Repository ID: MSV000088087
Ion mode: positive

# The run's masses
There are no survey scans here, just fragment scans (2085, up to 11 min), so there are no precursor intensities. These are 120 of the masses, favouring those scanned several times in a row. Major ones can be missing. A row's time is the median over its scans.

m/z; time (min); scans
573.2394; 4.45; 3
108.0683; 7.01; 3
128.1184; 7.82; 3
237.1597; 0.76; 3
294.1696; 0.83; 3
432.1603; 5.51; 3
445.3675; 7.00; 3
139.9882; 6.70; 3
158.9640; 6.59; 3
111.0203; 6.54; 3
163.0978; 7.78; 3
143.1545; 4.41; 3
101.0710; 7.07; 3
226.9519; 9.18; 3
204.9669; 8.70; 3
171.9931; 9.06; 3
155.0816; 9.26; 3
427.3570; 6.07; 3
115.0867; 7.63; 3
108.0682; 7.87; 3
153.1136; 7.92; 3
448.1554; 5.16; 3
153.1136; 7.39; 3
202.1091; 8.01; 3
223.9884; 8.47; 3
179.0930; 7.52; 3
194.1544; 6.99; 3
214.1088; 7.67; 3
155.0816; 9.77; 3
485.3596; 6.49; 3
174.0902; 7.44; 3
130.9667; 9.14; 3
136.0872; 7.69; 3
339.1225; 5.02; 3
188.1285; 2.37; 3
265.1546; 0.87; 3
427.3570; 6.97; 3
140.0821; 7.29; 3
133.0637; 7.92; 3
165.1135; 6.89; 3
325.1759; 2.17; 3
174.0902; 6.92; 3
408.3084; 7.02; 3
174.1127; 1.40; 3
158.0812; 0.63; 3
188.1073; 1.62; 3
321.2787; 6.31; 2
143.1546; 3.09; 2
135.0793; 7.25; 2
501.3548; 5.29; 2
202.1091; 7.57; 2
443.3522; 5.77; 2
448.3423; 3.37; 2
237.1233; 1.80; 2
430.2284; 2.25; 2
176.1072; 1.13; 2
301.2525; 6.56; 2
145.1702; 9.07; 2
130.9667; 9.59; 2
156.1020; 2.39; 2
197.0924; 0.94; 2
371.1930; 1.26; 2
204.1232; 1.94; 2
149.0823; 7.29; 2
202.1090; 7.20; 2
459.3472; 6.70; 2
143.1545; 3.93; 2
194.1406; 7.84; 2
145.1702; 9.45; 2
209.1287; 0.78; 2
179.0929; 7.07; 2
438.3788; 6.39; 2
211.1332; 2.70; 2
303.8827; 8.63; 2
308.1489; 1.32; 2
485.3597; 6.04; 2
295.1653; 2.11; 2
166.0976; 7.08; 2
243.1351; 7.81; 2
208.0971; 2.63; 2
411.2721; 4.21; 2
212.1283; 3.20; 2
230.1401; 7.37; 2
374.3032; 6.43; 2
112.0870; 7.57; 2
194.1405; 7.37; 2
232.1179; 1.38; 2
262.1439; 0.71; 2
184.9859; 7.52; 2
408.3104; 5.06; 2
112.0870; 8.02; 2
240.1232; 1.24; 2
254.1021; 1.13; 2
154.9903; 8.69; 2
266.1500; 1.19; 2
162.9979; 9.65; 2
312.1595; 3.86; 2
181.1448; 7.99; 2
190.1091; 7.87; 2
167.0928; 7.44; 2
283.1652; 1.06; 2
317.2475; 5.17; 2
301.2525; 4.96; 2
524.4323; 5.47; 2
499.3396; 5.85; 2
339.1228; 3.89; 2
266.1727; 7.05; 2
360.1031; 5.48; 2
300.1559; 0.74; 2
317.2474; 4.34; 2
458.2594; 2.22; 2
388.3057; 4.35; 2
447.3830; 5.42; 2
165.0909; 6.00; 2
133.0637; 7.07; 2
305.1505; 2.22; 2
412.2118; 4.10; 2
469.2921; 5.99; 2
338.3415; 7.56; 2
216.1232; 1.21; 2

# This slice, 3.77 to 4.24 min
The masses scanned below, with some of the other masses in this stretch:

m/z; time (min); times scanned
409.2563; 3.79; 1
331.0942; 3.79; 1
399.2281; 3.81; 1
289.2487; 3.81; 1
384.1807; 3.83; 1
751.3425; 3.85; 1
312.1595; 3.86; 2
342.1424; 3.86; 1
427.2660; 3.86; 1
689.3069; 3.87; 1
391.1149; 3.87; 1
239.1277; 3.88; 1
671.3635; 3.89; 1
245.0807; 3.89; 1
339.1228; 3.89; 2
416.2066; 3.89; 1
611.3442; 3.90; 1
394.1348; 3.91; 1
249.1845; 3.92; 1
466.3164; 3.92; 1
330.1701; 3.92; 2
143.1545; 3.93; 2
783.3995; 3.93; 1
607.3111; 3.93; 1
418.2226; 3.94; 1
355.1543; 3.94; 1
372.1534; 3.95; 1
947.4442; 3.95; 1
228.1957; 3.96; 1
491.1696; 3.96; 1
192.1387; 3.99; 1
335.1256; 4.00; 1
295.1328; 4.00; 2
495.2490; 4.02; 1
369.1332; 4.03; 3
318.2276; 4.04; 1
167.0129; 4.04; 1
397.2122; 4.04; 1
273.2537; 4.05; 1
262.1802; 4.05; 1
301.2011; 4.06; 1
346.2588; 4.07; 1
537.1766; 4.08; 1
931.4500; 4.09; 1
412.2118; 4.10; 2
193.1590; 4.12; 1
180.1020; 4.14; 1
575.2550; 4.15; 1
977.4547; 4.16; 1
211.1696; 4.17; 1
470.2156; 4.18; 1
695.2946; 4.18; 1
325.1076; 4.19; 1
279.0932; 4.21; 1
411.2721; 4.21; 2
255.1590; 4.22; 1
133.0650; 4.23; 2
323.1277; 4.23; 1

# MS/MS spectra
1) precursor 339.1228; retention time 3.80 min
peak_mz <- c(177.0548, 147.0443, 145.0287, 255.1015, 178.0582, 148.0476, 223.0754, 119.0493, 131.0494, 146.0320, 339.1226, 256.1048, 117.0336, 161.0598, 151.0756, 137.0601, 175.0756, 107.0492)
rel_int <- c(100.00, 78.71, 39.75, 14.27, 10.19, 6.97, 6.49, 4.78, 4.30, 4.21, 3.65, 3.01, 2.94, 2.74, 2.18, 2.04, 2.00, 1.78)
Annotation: C20H18O5, seen as [M+H]+. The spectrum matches Demethoxycurcumin, COc1cc(C=CC(=O)CC(=O)C=Cc2ccc(O)cc2)ccc1O (MSI level 2).
Fragment ions:
339.1226: precursor
255.1015: C16H15O3+
223.0754: C15H11O2+
177.0548: C10H9O3+ feruloyl acylium
175.0756: C11H11O2+
161.0598: C10H9O2+ (piece *CC(=O)C=Cc1ccc(O)cc1)
151.0756: C9H11O2+
147.0443: C9H7O2+ coumaroyl acylium
145.0287: C9H5O2+
137.0601: C8H9O2+
131.0494: C9H7O+
119.0493: C8H7O+ (piece *C=Cc1ccc(O)cc1)
117.0336: C8H5O+

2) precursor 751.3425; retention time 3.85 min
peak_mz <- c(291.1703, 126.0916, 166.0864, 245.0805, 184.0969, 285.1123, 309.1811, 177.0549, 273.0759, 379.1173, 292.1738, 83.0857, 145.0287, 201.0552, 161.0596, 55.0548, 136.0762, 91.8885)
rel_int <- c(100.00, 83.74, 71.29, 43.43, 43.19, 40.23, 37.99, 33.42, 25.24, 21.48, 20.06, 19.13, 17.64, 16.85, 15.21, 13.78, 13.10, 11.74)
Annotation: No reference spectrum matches. Formula: undetermined. Small ions: 136.0762 C8H10NO+, 126.0916 C7H12NO+, 83.0857 C6H11+, 55.0548 C4H7+.

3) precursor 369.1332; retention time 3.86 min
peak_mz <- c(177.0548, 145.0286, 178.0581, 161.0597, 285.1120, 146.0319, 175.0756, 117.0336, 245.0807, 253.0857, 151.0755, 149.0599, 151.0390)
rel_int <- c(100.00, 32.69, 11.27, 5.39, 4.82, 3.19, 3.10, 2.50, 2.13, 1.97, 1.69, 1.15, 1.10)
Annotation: C21H20O6, seen as [M+H]+. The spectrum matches curcumin, COc1cc(C=CC(=O)CC(=O)C=Cc2ccc(O)c(OC)c2)ccc1O (MSI level 2). The spectrum does not separate it from COc1cc(C=CC(=O)C=C(O)C=Cc2ccc(O)c(OC)c2)ccc1O.
Fragment ions:
177.0548: C10H9O3+
161.0597: C10H9O2+
149.0599: C9H9O2+
145.0286: C9H5O2+
117.0336: C8H5O+

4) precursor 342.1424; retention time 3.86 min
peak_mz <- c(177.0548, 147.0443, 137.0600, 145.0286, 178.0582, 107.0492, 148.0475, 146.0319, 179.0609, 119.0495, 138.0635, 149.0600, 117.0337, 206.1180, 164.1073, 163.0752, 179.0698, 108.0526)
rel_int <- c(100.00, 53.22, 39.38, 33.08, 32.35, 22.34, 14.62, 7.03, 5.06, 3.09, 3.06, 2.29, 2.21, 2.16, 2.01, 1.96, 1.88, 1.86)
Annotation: Ion formula probably C16H21N3NaO4+.
Fragment ions:
177.0548: C10H9O3+
147.0443: C9H7O2+
145.0286: C9H5O2+
137.0600: C8H9O2+
107.0492: C7H7O+

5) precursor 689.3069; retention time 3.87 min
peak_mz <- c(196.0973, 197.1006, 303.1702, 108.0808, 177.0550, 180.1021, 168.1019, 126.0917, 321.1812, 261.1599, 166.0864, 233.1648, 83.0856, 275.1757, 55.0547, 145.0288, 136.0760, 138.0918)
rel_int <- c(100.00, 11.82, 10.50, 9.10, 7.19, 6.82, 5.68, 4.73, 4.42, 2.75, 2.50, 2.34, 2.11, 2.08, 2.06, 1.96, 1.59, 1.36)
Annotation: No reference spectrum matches. Tentative formulas, best first: C38H45N2O10+, score 0.19. Small ions: 108.0808 C7H10N+.

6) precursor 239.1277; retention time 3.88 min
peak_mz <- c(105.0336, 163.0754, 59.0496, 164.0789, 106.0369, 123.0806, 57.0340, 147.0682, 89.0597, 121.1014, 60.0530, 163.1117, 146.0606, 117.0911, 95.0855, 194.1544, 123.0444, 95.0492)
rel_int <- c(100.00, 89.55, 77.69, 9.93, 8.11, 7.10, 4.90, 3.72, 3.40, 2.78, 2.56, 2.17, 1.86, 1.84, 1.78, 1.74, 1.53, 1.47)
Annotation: Ion C13H19O4+, likely [M+H]+ of C13H18O4; structure open.
Fragment ions:
163.0754: C10H11O2+
123.0806: C8H11O+
105.0336: C7H5O+
59.0496: C3H7O+
57.0340: C3H5O+
Candidates for C13H18O4 [M+H]+, with the chance of each:
2-[2-(2-methoxyethoxy)ethoxy]-1-phenylethanone, COCCOCCOCC(=O)c1ccccc1 (0.14)
1-(2-hydroxypropoxy)propan-2-yl benzoate, CC(O)COCC(C)OC(=O)c1ccccc1 (0.09)
something else (0.77)

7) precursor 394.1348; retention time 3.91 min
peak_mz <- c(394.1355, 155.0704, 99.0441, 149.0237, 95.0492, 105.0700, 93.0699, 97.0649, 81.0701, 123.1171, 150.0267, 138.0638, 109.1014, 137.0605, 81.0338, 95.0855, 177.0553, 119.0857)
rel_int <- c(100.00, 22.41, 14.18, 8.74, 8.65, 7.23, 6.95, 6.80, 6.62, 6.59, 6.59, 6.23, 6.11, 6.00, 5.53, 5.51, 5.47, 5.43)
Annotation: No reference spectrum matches. Tentative formulas, best first: C15H24NO11+, score 0.79. Assuming C15H24NO11+: assigned ions: 177.0553 C10H9O3+, 155.0704 C8H11O3+, 149.0237 C8H5O3+, 137.0605 C8H9O2+, 123.1171 C9H15+, 119.0857 C9H11+, 109.1014 C8H13+, 105.0700 C8H9+, 99.0441 C5H7O2+, 97.0649 C6H9O+, 95.0855 C7H11+, 95.0492 C6H7O+, 93.0699 C7H9+, 81.0701 C6H9+, 81.0338 C5H5O+.

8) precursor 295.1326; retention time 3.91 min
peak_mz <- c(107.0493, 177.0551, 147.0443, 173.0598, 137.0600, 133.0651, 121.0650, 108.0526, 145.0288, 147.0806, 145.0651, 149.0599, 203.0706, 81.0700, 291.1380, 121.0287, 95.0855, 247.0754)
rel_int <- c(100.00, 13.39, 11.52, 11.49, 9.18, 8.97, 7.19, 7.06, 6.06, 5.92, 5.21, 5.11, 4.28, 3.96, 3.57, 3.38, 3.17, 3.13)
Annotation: Ion C19H19O3+, likely [M+H]+ of C19H18O3; structure open.
Fragment ions:
203.0706: C12H11O3+
177.0551: C10H9O3+
173.0598: C11H9O2+
149.0599: C9H9O2+
147.0806: C10H11O+
147.0443: C9H7O2+
145.0651: C10H9O+
145.0288: C9H5O2+
137.0600: C8H9O2+
133.0651: C9H9O+
121.0650: C8H9O+
107.0493: C7H7O+

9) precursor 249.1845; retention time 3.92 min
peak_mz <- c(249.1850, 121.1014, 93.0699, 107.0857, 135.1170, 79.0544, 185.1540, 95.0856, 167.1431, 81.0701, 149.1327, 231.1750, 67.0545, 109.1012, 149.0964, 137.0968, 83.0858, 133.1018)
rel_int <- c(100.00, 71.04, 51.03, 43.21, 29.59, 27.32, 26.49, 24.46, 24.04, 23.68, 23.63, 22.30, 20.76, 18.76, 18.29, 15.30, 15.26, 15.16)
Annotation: Ion formula C16H25O2+; adduct and structure open.
Fragment ions:
249.1850: precursor
231.1750: C16H23O+
185.1540: C11H21O2+
167.1431: C11H19O+
149.1327: C11H17+
149.0964: C10H13O+
137.0968: C9H13O+
135.1170: C10H15+
133.1018: C10H13+
121.1014: C9H13+
109.1012: C8H13+
107.0857: C8H11+
95.0856: C7H11+
93.0699: C7H9+
83.0858: C6H11+
81.0701: C6H9+
79.0544: C6H7+
67.0545: C5H7+

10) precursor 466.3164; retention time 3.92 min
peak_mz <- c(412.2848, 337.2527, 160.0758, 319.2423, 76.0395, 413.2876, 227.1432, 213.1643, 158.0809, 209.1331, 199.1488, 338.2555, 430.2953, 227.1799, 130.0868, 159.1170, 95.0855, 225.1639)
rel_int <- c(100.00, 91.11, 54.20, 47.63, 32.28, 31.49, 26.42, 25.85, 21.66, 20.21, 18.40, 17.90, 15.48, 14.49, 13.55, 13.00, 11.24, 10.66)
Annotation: Tentative: glycocholic acid (C26H43NO6, [M+H]+), N(CC(=O)O)=C(O)CCC(C)C1CCC2C3C(O)CC4CC(O)CCC4(C)C3CC(O)C12C, or a close isomer.
Fragment ions:
430.2953: C26H40NO4+
412.2848: C26H38NO3+
337.2527: C24H33O+
319.2423: C24H31+
227.1799: C17H23+
227.1432: C16H19O+
225.1639: C17H21+
213.1643: C16H21+
209.1331: C16H17+
199.1488: C15H19+
159.1170: C12H15+
158.0809: C7H12NO3+
95.0855: C7H11+
76.0395: C2H6NO2+

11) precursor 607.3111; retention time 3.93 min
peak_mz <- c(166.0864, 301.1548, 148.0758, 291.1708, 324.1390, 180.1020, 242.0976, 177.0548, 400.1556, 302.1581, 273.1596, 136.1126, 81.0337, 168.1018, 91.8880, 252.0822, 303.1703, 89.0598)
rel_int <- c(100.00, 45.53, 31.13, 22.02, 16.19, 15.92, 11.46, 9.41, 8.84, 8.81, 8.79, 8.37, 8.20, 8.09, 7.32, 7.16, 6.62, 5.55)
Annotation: Ion C33H43N4O7+, likely [M+H]+ of C33H42N4O7; structure open.
Fragment ions:
400.1556: C25H22NO4+
324.1390: C23H18NO+
303.1703: C17H23N2O3+
301.1548: C17H21N2O3+
291.1708: C16H23N2O3+
273.1596: C16H21N2O2+
252.0822: C7H14N3O7+
180.1020: C10H14NO2+
177.0548: C10H9O3+
168.1018: C9H14NO2+
166.0864: C9H12NO2+
148.0758: C9H10NO+
136.1126: C9H14N+
81.0337: C5H5O+

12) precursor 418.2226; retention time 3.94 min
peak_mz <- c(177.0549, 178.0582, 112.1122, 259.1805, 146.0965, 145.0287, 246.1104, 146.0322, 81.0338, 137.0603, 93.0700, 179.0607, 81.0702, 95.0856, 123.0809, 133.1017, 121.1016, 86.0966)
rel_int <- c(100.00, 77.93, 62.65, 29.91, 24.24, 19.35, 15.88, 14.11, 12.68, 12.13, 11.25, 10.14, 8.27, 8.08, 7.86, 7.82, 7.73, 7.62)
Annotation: Ion formula probably C23H32NO6+.
Fragment ions:
177.0549: C10H9O3+
146.0965: C10H12N+
145.0287: C9H5O2+
137.0603: C8H9O2+
133.1017: C10H13+
123.0809: C8H11O+
121.1016: C9H13+
112.1122: C7H14N+
95.0856: C7H11+
93.0700: C7H9+
86.0966: C5H12N+
81.0702: C6H9+
81.0338: C5H5O+

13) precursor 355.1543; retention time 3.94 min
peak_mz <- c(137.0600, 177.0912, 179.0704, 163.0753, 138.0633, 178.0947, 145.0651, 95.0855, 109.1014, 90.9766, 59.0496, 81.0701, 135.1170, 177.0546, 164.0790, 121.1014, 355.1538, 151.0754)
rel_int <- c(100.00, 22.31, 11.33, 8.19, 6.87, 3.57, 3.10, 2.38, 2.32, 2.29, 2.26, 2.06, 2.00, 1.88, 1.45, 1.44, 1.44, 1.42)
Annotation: [M+H-H2O]+ of C21H24O6; best candidate, uncertain: Tetrahydrocurcumin, COc1cc(CCC(=O)CC(=O)CCc2ccc(O)c(OC)c2)ccc1O.
Fragment ions:
355.1538: precursor
179.0704: C10H11O3+
177.0912: C11H13O2+
163.0753: C10H11O2+
137.0600: C8H9O2+
Candidates for C21H24O6 [M+H-H2O]+, with the chance of each:
Tetrahydrocurcumin, COc1cc(CCC(=O)CC(=O)CCc2ccc(O)c(OC)c2)ccc1O (0.63)
1,7-bis(3-hydroxy-4-methoxyphenyl)heptane-3,5-dione, COc1ccc(CCC(=O)CC(=O)CCc2ccc(OC)c(O)c2)cc1O (0.11)
COc1ccc(CCC(=O)CC(=O)CCc2ccc(O)c(OC)c2)cc1O (0.11)
COc1cc(CCC(=O)CC(=O)CCc2ccc(O)c(CO)c2)ccc1O (0.04)
something else (0.11)

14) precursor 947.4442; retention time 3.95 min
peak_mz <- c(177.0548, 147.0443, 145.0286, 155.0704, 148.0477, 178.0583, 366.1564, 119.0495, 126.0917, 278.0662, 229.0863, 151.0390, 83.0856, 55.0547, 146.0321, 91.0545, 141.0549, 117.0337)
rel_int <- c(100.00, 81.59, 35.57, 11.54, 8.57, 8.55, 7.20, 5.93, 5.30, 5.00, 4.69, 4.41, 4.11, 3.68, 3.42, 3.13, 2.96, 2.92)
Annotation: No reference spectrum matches. Formula: undetermined. Small ions: 155.0704 C8H11O3+, 126.0917 C7H12NO+.

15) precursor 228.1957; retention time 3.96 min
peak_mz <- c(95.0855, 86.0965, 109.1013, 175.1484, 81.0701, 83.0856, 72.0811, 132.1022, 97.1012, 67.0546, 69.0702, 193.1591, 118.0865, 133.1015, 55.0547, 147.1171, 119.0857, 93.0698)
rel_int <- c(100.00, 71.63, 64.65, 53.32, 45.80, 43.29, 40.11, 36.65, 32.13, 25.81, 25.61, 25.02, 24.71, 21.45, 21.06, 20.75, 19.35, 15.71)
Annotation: Ion formula C13H26NO2+; adduct and structure open. Class: Fatty Acyls.
Fragment ions:
193.1591: C13H21O+
175.1484: C13H19+
147.1171: C11H15+
133.1015: C10H13+
132.1022: C6H14NO2+
119.0857: C9H11+
118.0865: C5H12NO2+
109.1013: C8H13+
97.1012: C7H13+
95.0855: C7H11+
93.0698: C7H9+
86.0965: C5H12N+
83.0856: C6H11+
81.0701: C6H9+
72.0811: C4H10N+
69.0702: C5H9+
67.0546: C5H7+
55.0547: C4H7+

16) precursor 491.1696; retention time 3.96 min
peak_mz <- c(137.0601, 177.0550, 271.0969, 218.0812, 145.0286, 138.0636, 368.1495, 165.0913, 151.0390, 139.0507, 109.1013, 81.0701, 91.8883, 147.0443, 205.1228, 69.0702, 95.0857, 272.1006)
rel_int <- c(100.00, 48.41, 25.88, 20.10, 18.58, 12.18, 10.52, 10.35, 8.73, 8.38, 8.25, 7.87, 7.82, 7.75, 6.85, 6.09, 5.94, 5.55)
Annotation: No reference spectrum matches. Tentative formulas, best first: C20H31N2O10S+, score 0.08. Small ions: 165.0913 C10H13O2+, 139.0507 C6H7N2O2+, 137.0601 C8H9O2+, 109.1013 C8H13+, 95.0857 C7H11+, 81.0701 C6H9+, 69.0702 C5H9+.

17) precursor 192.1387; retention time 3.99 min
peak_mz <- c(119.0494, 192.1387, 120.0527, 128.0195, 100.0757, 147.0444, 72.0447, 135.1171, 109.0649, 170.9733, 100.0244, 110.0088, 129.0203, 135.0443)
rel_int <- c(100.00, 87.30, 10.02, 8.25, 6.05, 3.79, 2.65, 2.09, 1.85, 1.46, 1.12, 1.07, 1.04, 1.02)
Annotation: Ion formula C12H18NO+; adduct and structure open. Class: Benzene and substituted derivatives.
Fragment ions:
192.1387: precursor
119.0494: C8H7O+
100.0757: C5H10NO+

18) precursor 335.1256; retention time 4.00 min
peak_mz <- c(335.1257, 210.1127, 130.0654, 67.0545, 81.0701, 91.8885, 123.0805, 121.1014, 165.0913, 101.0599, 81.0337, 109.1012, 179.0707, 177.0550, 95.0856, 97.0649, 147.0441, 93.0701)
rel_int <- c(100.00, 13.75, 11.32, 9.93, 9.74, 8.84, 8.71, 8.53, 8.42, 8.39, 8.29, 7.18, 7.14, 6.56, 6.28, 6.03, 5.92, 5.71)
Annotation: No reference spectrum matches. Formula: undetermined. Small ions: 165.0913 C10H13O2+, 130.0654 C9H8N+, 123.0805 C8H11O+, 121.1014 C9H13+, 109.1012 C8H13+, 101.0599 C5H9O2+, 97.0649 C6H9O+, 95.0856 C7H11+, 93.0701 C7H9+, 81.0701 C6H9+, 81.0337 C5H5O+, 67.0545 C5H7+.

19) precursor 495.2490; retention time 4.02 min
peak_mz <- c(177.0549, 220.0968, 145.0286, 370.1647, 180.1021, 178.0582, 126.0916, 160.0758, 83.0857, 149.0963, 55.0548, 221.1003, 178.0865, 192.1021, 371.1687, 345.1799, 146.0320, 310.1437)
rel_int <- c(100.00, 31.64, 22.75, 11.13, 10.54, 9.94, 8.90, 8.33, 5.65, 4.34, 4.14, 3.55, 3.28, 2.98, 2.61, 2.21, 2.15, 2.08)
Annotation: Ion C28H35N2O6+, likely [M+H]+ of C28H34N2O6; structure open.
Fragment ions:
370.1647: C21H24NO5+
220.0968: C12H14NO3+
180.1021: C10H14NO2+
177.0549: C10H9O3+
160.0758: C10H10NO+
149.0963: C10H13O+
145.0286: C9H5O2+
126.0916: C7H12NO+
83.0857: C6H11+
55.0548: C4H7+

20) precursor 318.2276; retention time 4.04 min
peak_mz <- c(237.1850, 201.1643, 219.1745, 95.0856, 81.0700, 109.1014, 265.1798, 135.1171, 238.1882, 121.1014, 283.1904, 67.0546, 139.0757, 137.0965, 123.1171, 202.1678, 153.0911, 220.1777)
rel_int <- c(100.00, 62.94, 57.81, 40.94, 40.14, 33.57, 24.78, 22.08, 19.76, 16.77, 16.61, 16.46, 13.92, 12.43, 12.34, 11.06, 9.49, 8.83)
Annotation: Ion C16H32NO5+, likely [M+NH4]+ of C16H28O5; structure open.
Fragment ions:
283.1904: C16H27O4+
265.1798: C16H25O3+
237.1850: C15H25O2+
219.1745: C15H23O+
201.1643: C15H21+
153.0911: C9H13O2+
139.0757: C8H11O2+
137.0965: C9H13O+
135.1171: C10H15+
123.1171: C9H15+
121.1014: C9H13+
109.1014: C8H13+
95.0856: C7H11+
81.0700: C6H9+
67.0546: C5H7+

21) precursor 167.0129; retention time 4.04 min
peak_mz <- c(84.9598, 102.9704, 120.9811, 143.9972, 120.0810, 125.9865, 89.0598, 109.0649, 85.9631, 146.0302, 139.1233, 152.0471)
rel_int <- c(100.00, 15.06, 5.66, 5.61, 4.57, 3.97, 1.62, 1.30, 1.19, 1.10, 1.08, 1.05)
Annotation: Likely inorganic or metal-containing ion.

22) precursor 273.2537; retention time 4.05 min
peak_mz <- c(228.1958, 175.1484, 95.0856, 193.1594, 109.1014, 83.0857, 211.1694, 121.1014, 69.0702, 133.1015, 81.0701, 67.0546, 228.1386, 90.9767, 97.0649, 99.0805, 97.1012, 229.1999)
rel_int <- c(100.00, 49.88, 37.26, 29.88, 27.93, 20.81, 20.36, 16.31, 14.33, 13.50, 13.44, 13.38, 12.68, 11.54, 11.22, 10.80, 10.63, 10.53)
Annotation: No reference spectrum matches. Tentative formulas, best first: C15H33N2O2+, score 0.23. Precursor loses C2H7N to 228.1958. Small ions: 109.1014 C8H13+, 99.0805 C6H11O+, 97.1012 C7H13+, 95.0856 C7H11+, 83.0857 C6H11+, 81.0701 C6H9+, 69.0702 C5H9+, 67.0546 C5H7+.

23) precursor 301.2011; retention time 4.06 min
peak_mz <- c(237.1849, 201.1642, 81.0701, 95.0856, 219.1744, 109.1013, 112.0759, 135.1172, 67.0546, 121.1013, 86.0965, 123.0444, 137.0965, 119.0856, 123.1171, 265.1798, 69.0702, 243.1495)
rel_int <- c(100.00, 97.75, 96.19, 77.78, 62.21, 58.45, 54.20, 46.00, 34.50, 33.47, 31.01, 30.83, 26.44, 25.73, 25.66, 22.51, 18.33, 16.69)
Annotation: Comes out with scan 20, and the two masses fit one molecule, C16H28O5, as [M+NH4]+ there and [M+H]+ here. Going by this scan only: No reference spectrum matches. Formula: undetermined. Precursor loses 2 H2O to 265.1798, CH2O2 + H2O to 237.1849. Small ions: 137.0965 C9H13O+, 135.1172 C10H15+, 123.1171 C9H15+, 121.1013 C9H13+, 112.0759 C6H10NO+, 109.1013 C8H13+, 95.0856 C7H11+, 86.0965 C5H12N+, 81.0701 C6H9+, 69.0702 C5H9+, 67.0546 C5H7+.

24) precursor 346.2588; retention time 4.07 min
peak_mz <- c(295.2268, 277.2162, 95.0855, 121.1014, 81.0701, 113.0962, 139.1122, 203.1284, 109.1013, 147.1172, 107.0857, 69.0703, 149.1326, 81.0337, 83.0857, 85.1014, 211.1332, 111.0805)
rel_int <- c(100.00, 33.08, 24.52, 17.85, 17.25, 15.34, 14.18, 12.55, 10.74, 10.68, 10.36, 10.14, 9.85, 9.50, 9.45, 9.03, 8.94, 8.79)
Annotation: Ion C18H36NO5+, likely [M+NH4]+ of C18H32O5; structure open.
Fragment ions:
203.1284: C10H19O4+
149.1326: C11H17+
147.1172: C11H15+
139.1122: C9H15O+
121.1014: C9H13+
113.0962: C7H13O+
111.0805: C7H11O+
109.1013: C8H13+
107.0857: C8H11+
95.0855: C7H11+
85.1014: C6H13+
83.0857: C6H11+
81.0701: C6H9+
81.0337: C5H5O+
69.0703: C5H9+

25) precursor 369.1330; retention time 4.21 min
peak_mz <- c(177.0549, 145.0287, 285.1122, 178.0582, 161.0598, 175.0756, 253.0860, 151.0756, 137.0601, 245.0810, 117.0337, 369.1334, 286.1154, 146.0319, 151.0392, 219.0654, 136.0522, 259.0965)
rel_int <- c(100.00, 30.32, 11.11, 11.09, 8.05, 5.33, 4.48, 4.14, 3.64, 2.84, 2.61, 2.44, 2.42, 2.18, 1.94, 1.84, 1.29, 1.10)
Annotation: [M+H]+, C21H20O6, COc1cc(C=CC(=O)CC(=O)C=Cc2ccc(O)c(OC)c2)ccc1O, curcumin [level 2] Ambiguous: COc1cc(C=CC(=O)C=C(O)C=Cc2ccc(O)c(OC)c2)ccc1O fits too.
Fragment ions:
369.1334: precursor
285.1122: C17H17O4+
259.0965: C15H15O4+
253.0860: C16H13O3+
245.0810: C14H13O4+
219.0654: C12H11O4+
177.0549: C10H9O3+
175.0756: C11H11O2+
161.0598: C10H9O2+
151.0756: C9H11O2+
151.0392: C8H7O3+
145.0287: C9H5O2+
137.0601: C8H9O2+
117.0337: C8H5O+

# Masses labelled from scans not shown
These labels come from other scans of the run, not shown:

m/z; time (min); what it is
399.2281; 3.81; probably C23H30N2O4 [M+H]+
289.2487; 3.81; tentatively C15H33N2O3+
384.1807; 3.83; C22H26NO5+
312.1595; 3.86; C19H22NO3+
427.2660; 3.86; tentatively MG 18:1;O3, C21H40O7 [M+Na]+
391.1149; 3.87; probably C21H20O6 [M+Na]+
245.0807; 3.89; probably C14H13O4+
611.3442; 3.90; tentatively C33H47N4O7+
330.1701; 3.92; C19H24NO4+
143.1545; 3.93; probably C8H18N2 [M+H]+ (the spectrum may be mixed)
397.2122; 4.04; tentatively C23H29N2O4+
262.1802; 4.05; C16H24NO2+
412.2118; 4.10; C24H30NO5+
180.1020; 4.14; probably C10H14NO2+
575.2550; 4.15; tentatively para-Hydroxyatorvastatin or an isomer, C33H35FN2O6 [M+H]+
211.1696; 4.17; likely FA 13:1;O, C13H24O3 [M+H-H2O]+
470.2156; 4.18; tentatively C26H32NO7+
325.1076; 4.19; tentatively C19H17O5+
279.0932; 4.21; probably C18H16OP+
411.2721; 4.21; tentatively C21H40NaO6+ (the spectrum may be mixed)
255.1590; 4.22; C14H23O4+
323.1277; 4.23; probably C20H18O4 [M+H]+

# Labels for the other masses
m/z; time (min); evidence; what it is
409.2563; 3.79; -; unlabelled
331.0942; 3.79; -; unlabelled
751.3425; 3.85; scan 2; unlabelled
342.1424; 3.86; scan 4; tentatively C16H21N3NaO4+
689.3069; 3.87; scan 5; unlabelled
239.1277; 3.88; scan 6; probably C13H18O4 [M+H]+
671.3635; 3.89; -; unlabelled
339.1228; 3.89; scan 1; putatively Demethoxycurcumin, C20H18O5 [M+H]+
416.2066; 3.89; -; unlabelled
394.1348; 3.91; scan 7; unlabelled
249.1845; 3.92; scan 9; C16H25O2+
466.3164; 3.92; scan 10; tentatively glycocholic acid or an isomer, C26H43NO6 [M+H]+
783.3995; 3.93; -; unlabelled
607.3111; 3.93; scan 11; probably C33H42N4O7 [M+H]+
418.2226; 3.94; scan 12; tentatively C23H32NO6+
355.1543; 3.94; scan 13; tentatively Tetrahydrocurcumin, C21H24O6 [M+H-H2O]+
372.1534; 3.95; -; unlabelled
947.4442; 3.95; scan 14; unlabelled
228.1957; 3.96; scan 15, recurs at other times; C13H26NO2+ (perhaps background, or a peak's tail)
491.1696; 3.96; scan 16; unlabelled
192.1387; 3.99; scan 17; C12H18NO+
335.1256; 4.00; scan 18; unlabelled
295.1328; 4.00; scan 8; probably C19H18O3 [M+H]+
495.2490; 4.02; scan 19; probably C28H34N2O6 [M+H]+
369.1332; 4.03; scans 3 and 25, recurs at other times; putatively curcumin or an isomer, C21H20O6 [M+H]+ (perhaps background, or a peak's tail)
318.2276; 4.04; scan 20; probably C16H28O5 [M+NH4]+
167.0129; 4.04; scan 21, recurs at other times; probably an inorganic or metal-containing ion (perhaps background, or a peak's tail)
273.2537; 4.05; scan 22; unlabelled
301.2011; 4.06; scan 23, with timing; probably [M+H]+ of the molecule that gives 318.2276 (C16H28O5)
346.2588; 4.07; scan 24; probably C18H32O5 [M+NH4]+
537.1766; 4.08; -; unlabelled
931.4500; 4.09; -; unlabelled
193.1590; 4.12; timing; probably [M+H-2H2O]+ of the molecule that gives 211.1696 (likely FA 13:1;O)
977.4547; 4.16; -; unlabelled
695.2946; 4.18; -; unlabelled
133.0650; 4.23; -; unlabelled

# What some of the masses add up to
- At 4.04 min, 2 masses probably come from one molecule, C16H28O5: 318.2276 [M+NH4]+ and 301.2011 [M+H]+.
- At 4.17 min, 2 masses probably come from one molecule, likely FA 13:1;O (C13H24O3): 211.1696 [M+H-H2O]+ and 193.1590 [M+H-2H2O]+.